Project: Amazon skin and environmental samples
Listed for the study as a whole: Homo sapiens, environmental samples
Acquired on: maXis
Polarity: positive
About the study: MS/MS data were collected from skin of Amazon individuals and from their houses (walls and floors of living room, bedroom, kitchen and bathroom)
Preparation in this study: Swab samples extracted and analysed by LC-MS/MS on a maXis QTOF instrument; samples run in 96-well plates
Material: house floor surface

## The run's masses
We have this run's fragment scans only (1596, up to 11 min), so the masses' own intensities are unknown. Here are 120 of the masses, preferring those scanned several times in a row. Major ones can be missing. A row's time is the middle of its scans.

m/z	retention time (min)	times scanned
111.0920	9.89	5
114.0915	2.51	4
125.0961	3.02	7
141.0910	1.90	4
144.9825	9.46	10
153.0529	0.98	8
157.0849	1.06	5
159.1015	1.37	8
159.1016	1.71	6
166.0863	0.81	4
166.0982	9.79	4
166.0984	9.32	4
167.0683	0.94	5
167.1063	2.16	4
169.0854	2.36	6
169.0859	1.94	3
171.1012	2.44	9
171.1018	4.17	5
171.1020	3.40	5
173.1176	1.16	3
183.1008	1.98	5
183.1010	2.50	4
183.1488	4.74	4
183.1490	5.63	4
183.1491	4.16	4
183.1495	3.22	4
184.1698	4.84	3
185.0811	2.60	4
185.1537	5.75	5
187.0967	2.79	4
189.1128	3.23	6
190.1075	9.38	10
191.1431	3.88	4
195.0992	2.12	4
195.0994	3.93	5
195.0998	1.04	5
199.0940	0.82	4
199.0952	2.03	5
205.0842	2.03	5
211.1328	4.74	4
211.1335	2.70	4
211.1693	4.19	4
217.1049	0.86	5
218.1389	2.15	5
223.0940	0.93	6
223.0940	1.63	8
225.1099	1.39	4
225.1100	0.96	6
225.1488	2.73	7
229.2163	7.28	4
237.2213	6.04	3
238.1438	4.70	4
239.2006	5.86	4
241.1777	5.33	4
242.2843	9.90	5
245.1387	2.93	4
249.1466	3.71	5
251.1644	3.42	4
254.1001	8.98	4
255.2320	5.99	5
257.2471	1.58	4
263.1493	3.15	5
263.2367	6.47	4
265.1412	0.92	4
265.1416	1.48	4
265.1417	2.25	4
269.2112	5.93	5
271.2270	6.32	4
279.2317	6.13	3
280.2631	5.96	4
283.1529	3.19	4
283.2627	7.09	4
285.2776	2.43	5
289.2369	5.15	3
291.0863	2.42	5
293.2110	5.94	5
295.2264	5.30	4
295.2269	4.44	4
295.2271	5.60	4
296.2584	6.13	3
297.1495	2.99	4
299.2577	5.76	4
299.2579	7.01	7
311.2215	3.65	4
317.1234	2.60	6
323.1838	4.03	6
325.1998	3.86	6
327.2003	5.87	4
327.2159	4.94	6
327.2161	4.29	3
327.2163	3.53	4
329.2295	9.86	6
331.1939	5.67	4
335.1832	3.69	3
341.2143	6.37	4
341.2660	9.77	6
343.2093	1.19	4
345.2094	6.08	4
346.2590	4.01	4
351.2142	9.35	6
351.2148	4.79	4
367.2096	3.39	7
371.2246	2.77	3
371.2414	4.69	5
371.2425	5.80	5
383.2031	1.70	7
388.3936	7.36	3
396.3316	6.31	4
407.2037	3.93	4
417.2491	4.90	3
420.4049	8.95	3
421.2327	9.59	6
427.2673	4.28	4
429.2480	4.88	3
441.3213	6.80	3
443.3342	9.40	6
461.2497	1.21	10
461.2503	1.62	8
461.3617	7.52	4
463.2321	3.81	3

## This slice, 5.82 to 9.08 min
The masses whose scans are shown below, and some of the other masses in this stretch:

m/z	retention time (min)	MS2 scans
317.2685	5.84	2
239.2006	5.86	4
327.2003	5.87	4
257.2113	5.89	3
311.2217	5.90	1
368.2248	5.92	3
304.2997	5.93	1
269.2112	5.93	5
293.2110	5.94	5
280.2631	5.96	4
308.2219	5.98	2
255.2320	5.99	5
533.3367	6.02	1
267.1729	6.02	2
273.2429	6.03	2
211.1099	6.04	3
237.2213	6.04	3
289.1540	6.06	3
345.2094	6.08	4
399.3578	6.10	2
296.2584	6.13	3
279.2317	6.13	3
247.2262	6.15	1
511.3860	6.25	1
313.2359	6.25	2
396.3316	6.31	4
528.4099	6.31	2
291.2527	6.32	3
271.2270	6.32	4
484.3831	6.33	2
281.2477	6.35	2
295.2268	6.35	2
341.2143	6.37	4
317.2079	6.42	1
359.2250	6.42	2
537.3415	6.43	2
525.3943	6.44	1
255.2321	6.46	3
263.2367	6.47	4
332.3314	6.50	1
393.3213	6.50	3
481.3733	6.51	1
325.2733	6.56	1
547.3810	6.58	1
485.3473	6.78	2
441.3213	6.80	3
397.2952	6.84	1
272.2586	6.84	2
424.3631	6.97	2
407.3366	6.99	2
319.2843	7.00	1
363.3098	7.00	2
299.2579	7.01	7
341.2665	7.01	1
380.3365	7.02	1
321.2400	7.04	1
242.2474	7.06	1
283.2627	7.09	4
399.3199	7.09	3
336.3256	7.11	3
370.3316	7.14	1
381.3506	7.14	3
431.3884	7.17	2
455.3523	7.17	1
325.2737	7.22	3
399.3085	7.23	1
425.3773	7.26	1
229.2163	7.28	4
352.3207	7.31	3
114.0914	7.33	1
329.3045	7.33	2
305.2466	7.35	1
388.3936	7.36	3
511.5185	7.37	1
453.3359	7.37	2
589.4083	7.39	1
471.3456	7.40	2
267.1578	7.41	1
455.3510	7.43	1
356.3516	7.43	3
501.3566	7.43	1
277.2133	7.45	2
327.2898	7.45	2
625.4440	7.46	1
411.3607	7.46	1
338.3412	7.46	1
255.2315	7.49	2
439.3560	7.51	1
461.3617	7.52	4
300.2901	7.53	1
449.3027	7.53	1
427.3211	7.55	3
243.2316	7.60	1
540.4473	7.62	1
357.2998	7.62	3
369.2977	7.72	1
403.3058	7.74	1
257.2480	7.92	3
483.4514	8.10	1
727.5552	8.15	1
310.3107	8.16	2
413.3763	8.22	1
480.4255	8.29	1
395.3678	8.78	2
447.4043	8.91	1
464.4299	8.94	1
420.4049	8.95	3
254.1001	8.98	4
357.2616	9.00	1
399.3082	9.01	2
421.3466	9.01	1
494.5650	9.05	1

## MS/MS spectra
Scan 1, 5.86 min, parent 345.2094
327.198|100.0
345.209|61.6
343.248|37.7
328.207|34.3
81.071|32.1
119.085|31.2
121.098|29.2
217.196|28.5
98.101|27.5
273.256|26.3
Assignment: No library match. No confident formula. Neutral losses: H2O to 327.198. Small ions: 119.085 C9H11+, 81.071 C6H9+.

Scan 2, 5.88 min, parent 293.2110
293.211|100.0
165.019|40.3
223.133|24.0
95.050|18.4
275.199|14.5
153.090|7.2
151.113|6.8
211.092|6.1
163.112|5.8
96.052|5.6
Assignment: Tentative composition C18H29O3+.

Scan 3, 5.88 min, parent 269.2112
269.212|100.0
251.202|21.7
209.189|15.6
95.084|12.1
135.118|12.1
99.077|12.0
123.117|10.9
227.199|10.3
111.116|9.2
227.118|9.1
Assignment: Tentative composition C16H29O3+. A better scan would help confirm this.

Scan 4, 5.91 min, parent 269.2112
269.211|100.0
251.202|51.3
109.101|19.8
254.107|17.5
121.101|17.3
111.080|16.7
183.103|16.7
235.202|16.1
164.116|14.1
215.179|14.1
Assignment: Tentative composition C16H29O3+.

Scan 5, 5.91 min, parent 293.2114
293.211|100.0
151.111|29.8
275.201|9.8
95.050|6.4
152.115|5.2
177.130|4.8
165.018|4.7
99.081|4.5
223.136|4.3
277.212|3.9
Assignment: The ion is C18H29O3+. Confidence 0.98.
Peak formulas, by exact mass:
  293.211: C18H29O3+ (precursor)
  275.201: C18H27O2+ (H2O lost)
  151.111: C10H15O+
  99.081: C6H11O+
  95.050: C6H7O+
Possible structures for C18H28O3 [M+H]+ (probability):
  12,13(S)-EOTrE, CCC=CCC1OC1=CC=CCCCCCCCC(=O)O 0.10
  Mueggelone, CCC=CCC1OC1C=CC1CCCCCCCC(=O)O1 0.09
  other 0.81

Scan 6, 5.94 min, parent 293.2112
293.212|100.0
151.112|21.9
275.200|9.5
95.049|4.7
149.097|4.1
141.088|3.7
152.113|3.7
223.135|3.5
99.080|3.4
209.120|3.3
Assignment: The ion is C18H29O3+. Confidence 0.99.
Peak formulas, by exact mass:
  293.212: C18H29O3+ (precursor)
  275.200: C18H27O2+ (H2O lost)
  151.112: C10H15O+
  149.097: C10H13O+
  99.080: C6H11O+
  95.049: C6H7O+

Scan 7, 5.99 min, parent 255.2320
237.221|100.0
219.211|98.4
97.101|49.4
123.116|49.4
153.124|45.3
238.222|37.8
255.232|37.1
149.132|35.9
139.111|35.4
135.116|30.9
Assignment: The ion is C16H31O2+. Confidence 1.00.
Peak formulas, by exact mass:
  255.232: C16H31O2+ (precursor)
  237.221: C16H29O+ (H2O lost)
  219.211: C16H27+ (2 H2O lost)
  139.111: C9H15O+
  123.116: C9H15+
  97.101: C7H13+

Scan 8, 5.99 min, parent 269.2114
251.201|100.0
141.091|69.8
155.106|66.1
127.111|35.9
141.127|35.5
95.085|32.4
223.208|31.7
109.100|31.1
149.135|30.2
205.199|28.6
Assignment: The ion is C16H29O3+. Confidence 0.97.
Peak formulas, by exact mass:
  251.201: C16H27O2+ (H2O lost)
  155.106: C9H15O2+
  141.127: C9H17O+
  141.091: C8H13O2+
  127.111: C8H15O+
  109.100: C8H13+
  95.085: C7H11+

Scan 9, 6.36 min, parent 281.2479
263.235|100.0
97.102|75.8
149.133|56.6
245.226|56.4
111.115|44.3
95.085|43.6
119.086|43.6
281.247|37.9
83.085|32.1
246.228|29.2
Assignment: The ion is C18H33O2+. A better scan would help confirm this.

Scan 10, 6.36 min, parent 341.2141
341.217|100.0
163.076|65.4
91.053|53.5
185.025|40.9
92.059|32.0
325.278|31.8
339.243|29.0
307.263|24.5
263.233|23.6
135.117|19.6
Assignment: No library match. No confident formula. Small ions: 135.117 C10H15+.

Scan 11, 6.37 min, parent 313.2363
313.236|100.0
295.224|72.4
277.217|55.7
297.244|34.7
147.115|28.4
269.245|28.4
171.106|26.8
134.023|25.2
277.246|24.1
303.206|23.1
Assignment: Tentative composition C18H33O4+. A better scan would help confirm this.

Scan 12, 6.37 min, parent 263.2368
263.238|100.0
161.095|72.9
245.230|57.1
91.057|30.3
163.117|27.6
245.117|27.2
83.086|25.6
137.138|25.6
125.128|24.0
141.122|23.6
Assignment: Tentative composition C18H31O+. A better scan would help confirm this. Much of the strong signal is not assigned to this ion.

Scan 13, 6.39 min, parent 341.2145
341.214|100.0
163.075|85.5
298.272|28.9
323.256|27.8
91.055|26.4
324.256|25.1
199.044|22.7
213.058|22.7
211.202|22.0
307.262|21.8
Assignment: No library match. No confident formula.

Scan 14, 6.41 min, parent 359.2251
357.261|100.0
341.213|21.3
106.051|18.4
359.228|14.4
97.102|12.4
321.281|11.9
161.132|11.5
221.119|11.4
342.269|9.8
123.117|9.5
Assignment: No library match. No confident formula. Neutral losses: H2O to 341.213. Small ions: 161.132 C12H17+, 123.117 C9H15+.

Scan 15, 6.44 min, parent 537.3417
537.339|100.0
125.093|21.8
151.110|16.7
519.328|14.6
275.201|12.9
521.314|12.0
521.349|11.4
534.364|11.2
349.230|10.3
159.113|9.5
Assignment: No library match. No confident formula.

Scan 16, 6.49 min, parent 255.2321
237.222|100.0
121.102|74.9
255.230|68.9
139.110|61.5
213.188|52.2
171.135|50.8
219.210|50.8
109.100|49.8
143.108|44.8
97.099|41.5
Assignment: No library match. No confident formula. Neutral losses: H2O to 237.222, 2 H2O to 219.210. Small ions: 143.108 C8H15O2+.

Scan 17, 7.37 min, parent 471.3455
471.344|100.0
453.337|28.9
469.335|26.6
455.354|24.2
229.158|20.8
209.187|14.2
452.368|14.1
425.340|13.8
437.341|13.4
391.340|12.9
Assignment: Tentative composition C30H47O4+.

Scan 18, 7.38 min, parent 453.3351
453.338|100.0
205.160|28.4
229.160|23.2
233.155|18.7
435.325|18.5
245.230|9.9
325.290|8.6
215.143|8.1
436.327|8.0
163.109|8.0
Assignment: Tentative composition C30H45O3+.

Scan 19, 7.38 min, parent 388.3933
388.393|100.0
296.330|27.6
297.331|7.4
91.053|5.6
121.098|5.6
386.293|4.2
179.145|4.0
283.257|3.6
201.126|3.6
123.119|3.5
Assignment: [M]+ of C27H50N; a weak lead is N-Benzyldimethylstearyl ammonium, CCCCCCCCCCCCCCCCCC[N+](C)(C)Cc1ccccc1 or something close to it.

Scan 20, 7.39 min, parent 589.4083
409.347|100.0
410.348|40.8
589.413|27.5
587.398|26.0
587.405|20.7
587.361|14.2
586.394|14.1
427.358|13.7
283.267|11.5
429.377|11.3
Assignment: Tentative composition C35H57O7+. A better scan would help confirm this.

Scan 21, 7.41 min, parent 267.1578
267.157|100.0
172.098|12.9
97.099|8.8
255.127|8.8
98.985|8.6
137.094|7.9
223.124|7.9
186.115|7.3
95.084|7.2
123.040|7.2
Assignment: Tentative composition C15H23O4+. A better scan would help confirm this.

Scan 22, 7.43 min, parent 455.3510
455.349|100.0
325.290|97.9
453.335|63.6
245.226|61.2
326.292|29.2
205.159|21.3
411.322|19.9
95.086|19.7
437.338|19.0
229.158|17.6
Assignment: Tentative composition C30H47O3+. Confidence 0.67.
Peak formulas, by exact mass:
  455.349: C30H47O3+ (precursor)
  325.290: C24H37+
  245.226: C18H29+
  229.158: C16H21O+
  205.159: C14H21O+
  95.086: C7H11+

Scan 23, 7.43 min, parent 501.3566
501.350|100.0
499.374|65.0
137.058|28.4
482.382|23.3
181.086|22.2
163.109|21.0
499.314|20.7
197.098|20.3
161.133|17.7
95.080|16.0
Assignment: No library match. No confident formula. Small ions: 161.133 C12H17+.

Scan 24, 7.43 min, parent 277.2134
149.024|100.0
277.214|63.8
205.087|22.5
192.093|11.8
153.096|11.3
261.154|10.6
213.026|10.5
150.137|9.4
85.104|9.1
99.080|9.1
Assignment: Tentative composition C16H30NaO2+. Another ion of the same compound would help confirm this. Much of the strong signal is not assigned to this ion.

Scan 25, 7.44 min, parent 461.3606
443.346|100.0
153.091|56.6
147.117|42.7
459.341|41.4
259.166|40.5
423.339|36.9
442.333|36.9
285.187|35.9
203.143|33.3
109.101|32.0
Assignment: Tentative composition C29H49O4+. A better scan would help confirm this.

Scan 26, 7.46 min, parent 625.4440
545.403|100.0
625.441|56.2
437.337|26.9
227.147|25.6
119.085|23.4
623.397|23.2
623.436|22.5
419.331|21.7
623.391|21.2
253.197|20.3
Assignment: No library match. No confident formula.

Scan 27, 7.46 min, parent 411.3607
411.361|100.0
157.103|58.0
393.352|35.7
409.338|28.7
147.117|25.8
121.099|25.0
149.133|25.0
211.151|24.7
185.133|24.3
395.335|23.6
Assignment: Tentative composition C29H47O+. A better scan would help confirm this.

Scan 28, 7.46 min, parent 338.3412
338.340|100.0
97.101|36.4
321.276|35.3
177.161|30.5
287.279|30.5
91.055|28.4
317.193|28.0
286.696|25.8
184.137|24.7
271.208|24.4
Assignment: Tentative composition C22H44NO+. A better scan would help confirm this. Much of the strong signal is not assigned to this ion.

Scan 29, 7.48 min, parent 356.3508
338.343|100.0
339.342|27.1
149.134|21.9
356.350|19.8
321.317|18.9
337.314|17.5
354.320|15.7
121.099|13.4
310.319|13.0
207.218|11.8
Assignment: Tentative composition C22H46NO2+.

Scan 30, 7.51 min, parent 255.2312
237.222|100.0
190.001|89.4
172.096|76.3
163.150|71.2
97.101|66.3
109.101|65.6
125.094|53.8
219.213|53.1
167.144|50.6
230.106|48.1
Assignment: The ion is C16H31O2+. Much of the strong signal is not assigned to this ion.

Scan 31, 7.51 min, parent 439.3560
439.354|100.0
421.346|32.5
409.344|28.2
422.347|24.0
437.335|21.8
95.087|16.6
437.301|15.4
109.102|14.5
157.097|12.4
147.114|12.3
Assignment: Tentative composition C30H47O2+.

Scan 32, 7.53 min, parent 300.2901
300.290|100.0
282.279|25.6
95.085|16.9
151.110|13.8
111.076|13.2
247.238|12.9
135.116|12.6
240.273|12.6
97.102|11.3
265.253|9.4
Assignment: The ion is C18H38NO2+.

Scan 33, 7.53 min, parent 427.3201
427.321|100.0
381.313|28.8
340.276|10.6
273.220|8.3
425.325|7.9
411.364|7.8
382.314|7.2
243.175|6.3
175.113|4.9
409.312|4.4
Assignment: Tentative composition C28H43O3+. Confidence 0.86.
Peak formulas, by exact mass:
  427.321: C28H43O3+ (precursor)
  409.312: C28H41O2+ (H2O lost)
  381.313: C27H41O+ (CH2O2 lost)
  340.276: C24H36O+•
  273.220: C19H29O+
  243.175: C17H23O+

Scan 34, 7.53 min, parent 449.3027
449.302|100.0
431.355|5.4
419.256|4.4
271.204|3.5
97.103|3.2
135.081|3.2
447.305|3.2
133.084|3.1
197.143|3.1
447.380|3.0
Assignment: Tentative composition C28H42NaO3+. Another ion of the same compound would help confirm this.

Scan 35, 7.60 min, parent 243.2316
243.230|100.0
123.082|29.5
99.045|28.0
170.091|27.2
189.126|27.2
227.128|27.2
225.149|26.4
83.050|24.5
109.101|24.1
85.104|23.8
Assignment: C15H31O2+; most likely C15H30O2 as [M+H]+. No structure assigned. Much of the strong signal is not assigned to this ion.

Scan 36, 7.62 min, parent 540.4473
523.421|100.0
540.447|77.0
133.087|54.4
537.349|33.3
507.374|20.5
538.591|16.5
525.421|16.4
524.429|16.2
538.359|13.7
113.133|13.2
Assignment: Tentative composition C28H62NO8+. A better scan would help confirm this.

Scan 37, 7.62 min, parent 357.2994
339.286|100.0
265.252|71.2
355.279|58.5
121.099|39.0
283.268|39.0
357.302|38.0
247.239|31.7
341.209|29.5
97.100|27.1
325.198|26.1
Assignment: The ion is C21H41O4+.

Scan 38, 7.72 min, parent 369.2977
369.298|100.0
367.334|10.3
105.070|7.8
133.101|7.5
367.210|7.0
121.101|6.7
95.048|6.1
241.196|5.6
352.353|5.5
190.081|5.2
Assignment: Tentative composition C20H42NaO4+. Another ion of the same compound would help confirm this.

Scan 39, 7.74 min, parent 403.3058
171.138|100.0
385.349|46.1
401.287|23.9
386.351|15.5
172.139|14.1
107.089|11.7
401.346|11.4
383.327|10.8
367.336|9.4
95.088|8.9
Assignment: [M+H]+ of C22H42O6; a weak lead is Triethylene glycol bis(2-ethylhexanoate), CCCCC(CC)C(=O)OCCOCCOCCOC(=O)C(CC)CCCC or something close to it.

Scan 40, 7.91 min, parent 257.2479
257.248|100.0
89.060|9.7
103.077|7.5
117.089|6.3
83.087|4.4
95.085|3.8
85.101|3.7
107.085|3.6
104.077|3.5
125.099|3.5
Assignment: The ion is C16H33O2+.

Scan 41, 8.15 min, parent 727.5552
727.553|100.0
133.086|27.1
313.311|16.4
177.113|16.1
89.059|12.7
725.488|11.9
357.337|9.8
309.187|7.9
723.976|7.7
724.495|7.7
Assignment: Tentative composition C38H79O12+.

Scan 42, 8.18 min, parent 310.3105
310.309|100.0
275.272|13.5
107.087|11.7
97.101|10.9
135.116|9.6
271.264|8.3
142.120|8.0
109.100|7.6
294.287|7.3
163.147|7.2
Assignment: Tentative composition C20H40NO+.

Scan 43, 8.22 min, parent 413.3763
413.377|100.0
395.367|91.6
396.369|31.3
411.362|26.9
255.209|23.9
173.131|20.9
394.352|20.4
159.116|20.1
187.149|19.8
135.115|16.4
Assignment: Tentative composition C29H49O+.

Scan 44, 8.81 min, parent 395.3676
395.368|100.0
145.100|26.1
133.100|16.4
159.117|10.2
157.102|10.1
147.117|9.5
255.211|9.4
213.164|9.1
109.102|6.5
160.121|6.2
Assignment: Tentative composition C29H47+. Confidence 0.88.
Peak formulas, by exact mass:
  395.368: C29H47+ (precursor)
  255.211: C19H27+
  213.164: C16H21+
  159.117: C12H15+
  147.117: C11H15+
  145.100: C11H13+
  133.100: C10H13+
  109.102: C8H13+
Possible structures (probability):
  Ikshusterol, CCC(CCC(C)C1CCC2C3C(O)C=C4CC(O)CCC4(C)C3CCC12C)C(C)C as [M+H-2H2O]+ 0.19
  Stigmast-4-ene-3,6-diol, CCC(CCC(C)C1CCC2C3CC(O)C4=CC(O)CCC4(C)C3CCC12C)C(C)C as [M+H-2H2O]+ 0.04
  CCC(CCC(C)C1CCC2C3C=CC4=CC=CCC4(C)C3CCC12C)C(C)C as [M+H]+ 0.04
  other 0.73

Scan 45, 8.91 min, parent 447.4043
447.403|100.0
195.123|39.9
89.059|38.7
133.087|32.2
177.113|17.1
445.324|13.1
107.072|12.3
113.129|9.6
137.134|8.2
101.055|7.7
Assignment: Tentative composition C26H55O5+. A better scan would help confirm this.

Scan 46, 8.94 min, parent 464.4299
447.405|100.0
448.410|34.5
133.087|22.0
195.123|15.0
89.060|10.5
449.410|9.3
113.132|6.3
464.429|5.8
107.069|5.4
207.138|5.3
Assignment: [M+NH4]+ of C26H54O5; a weak lead is 2-[2-[2-(2-octadecoxyethoxy)ethoxy]ethoxy]ethanol, CCCCCCCCCCCCCCCCCCOCCOCCOCCOCCO or something close to it. Confidence 0.59.
Peak formulas, by exact mass:
  464.429: C26H58NO5+ (precursor)
  447.405: C26H55O5+ (NH3 lost)
  195.123: C8H19O5+
  113.132: C8H17+
  107.069: C4H11O3+

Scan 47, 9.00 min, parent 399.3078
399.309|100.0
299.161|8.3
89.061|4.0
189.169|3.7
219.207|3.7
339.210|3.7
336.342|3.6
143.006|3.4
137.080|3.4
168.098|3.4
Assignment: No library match. No confident formula.

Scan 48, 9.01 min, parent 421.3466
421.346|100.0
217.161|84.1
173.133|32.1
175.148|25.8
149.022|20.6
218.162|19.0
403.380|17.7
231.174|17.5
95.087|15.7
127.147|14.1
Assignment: Tentative composition C30H45O+. A better scan would help confirm this.

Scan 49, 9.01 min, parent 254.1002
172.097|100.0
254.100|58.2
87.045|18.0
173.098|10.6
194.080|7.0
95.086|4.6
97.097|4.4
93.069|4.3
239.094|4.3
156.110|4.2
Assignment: C10H17NNaO5+; most likely C10H17NO5 as [M+Na]+. No structure assigned. A better scan would help confirm this. Confidence 0.72.
Peak formulas, by exact mass:
  254.100: C10H17NNaO5+ (precursor)
  172.097: C8H14NO3+ (C2H3NaO2 lost)
  95.086: C7H11+
  93.069: C7H9+
  87.045: C4H7O2+
Possible structures for C10H17NO5 [M+Na]+ (probability):
  2-[acetyl(2-acetyloxyethyl)amino]ethyl acetate, CC(=O)OCCN(CCOC(C)=O)C(C)=O 0.28
  CC(=O)OC1CN2CCC(O)C2C(O)C1O 0.05
  (2-acetamido-3-acetyloxy-2-methylpropyl) acetate, CC(=O)NC(C)(COC(C)=O)COC(C)=O 0.04
  CC(=O)OC1CCN2CC(O)C(O)C(O)C12 0.03
  other 0.60

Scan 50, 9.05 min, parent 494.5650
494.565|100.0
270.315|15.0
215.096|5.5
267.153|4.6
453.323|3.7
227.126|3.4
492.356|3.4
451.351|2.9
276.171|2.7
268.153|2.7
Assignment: Tentative composition C34H72N+. A better scan would help confirm this.

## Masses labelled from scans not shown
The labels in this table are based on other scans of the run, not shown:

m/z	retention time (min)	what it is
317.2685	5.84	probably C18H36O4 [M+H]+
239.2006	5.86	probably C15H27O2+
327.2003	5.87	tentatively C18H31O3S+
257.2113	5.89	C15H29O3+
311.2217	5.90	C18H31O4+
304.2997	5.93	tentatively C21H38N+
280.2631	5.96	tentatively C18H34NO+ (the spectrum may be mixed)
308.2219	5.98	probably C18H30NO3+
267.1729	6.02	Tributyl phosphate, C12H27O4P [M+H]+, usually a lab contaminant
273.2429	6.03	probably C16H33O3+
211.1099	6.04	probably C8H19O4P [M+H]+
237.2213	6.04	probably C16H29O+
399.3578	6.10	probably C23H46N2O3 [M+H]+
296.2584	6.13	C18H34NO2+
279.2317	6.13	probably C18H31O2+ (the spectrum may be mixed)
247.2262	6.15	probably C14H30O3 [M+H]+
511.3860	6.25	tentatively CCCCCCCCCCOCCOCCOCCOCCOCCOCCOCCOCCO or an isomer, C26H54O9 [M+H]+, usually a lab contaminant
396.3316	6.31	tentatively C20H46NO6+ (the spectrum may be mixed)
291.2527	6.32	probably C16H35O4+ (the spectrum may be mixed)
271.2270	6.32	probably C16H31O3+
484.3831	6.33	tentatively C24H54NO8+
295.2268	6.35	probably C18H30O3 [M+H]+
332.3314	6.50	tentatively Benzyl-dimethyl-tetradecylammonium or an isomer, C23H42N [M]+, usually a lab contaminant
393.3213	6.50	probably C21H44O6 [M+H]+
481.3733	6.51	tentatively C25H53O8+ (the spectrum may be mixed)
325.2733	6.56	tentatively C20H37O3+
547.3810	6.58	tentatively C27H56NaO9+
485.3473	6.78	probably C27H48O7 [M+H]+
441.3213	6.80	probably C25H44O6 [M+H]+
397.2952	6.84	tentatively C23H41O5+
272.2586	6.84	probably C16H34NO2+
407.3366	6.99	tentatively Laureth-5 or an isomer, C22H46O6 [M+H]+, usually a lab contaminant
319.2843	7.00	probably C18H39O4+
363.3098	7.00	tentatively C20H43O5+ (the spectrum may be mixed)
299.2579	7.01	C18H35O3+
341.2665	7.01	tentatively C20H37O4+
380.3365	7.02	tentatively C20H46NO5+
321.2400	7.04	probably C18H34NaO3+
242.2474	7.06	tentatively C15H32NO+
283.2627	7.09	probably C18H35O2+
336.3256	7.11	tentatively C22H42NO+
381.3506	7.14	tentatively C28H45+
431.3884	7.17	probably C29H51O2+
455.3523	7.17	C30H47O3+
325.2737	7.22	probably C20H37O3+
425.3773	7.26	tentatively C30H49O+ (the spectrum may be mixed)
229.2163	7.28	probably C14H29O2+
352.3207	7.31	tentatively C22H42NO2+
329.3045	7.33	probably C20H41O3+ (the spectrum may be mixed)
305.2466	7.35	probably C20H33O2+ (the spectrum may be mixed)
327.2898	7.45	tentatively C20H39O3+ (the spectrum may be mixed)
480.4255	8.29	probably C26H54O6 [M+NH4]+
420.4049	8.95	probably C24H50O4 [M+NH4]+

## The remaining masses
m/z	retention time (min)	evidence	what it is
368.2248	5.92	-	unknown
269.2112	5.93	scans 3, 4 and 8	tentatively C16H29O3+
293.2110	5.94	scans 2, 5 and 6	tentatively C18H29O3+
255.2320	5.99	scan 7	C16H31O2+
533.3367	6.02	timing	probably [2M+H]+ of the molecule that gives 267.1729 (Tributyl phosphate), usually a lab contaminant
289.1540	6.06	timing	probably [M+Na]+ of the molecule that gives 267.1729 (Tributyl phosphate), usually a lab contaminant
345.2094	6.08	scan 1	unknown
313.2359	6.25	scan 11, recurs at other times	tentatively C18H33O4+ (perhaps background, or a peak's tail)
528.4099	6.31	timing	probably [M+NH4]+ of the molecule that gives 511.3860 (tentatively CCCCCCCCCCOCCOCCOCCOCCOCCOCCOCCOCCO or an isomer), usually a lab contaminant
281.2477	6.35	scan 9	probably C18H33O2+
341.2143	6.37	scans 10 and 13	unknown
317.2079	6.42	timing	probably [M+Na]+ of the molecule that gives 295.2268 (C18H30O3)
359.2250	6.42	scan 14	unknown
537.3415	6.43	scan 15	unknown
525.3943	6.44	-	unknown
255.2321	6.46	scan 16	unknown
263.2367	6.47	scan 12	tentatively C18H31O+ (the spectrum may be mixed)
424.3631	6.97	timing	probably [M+NH4]+ of the molecule that gives 407.3366 (tentatively Laureth-5 or an isomer), usually a lab contaminant
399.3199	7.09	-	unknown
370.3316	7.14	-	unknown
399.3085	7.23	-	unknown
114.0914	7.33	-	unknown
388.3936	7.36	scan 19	tentatively N-Benzyldimethylstearyl ammonium or an isomer, C27H50N [M]+, usually a lab contaminant
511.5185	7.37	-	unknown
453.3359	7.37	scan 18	tentatively C30H45O3+
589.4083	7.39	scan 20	tentatively C35H57O7+
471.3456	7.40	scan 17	tentatively C30H47O4+
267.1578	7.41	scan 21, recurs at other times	tentatively C15H23O4+ (perhaps background, or a peak's tail)
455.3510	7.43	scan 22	tentatively C30H47O3+
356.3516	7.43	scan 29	tentatively C22H46NO2+
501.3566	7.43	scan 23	unknown
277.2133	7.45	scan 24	tentatively C16H30NaO2+ (the spectrum may be mixed)
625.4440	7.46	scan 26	unknown
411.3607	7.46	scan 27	tentatively C29H47O+
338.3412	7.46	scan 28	tentatively C22H44NO+ (the spectrum may be mixed)
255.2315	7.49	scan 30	probably C16H31O2+ (the spectrum may be mixed)
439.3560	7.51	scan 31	tentatively C30H47O2+
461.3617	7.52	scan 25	tentatively C29H49O4+
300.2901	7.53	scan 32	probably C18H38NO2+
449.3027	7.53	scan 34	tentatively C28H42NaO3+
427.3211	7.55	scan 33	tentatively C28H43O3+
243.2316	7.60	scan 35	probably C15H30O2 [M+H]+ (the spectrum may be mixed)
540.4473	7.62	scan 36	tentatively C28H62NO8+
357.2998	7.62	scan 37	probably C21H41O4+
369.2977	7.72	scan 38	tentatively C20H42NaO4+
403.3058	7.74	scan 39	tentatively Triethylene glycol bis(2-ethylhexanoate) or an isomer, C22H42O6 [M+H]+, usually a lab contaminant
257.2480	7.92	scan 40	probably C16H33O2+
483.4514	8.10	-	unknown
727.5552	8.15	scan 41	tentatively C38H79O12+
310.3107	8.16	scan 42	tentatively C20H40NO+
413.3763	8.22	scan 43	tentatively C29H49O+
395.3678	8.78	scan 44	tentatively C29H47+
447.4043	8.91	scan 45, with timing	probably [M+H]+ of the molecule that gives 464.4299 (C26H54O5), usually a lab contaminant
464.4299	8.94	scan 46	tentatively 2-[2-[2-(2-octadecoxyethoxy)ethoxy]ethoxy]ethanol or an isomer, C26H54O5 [M+NH4]+, usually a lab contaminant
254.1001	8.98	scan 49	probably C10H17NO5 [M+Na]+
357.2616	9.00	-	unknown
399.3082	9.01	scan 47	unknown
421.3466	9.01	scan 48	tentatively C30H45O+
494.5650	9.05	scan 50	tentatively C34H72N+

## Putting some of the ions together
- At 6.02 min, 3 masses probably come from one molecule, Tributyl phosphate (C12H27O4P), usually a lab contaminant: 267.1729 [M+H]+, 289.1540 [M+Na]+ and 533.3367 [2M+H]+.
- At 6.25 min, 2 masses probably come from one molecule, tentatively CCCCCCCCCCOCCOCCOCCOCCOCCOCCOCCOCCO or an isomer (C26H54O9), usually a lab contaminant: 511.3860 [M+H]+ and 528.4099 [M+NH4]+.
- At 6.35 min, 2 masses probably come from one molecule, C18H30O3: 295.2268 [M+H]+ and 317.2079 [M+Na]+.
- At 6.99 min, 2 masses probably come from one molecule, tentatively Laureth-5 or an isomer (C22H46O6), usually a lab contaminant: 407.3366 [M+H]+ and 424.3631 [M+NH4]+.
- At 8.94 min, 2 masses probably come from one molecule, tentatively 2-[2-[2-(2-octadecoxyethoxy)ethoxy]ethoxy]ethanol or an isomer (C26H54O5), usually a lab contaminant: 464.4299 [M+NH4]+ and 447.4043 [M+H]+.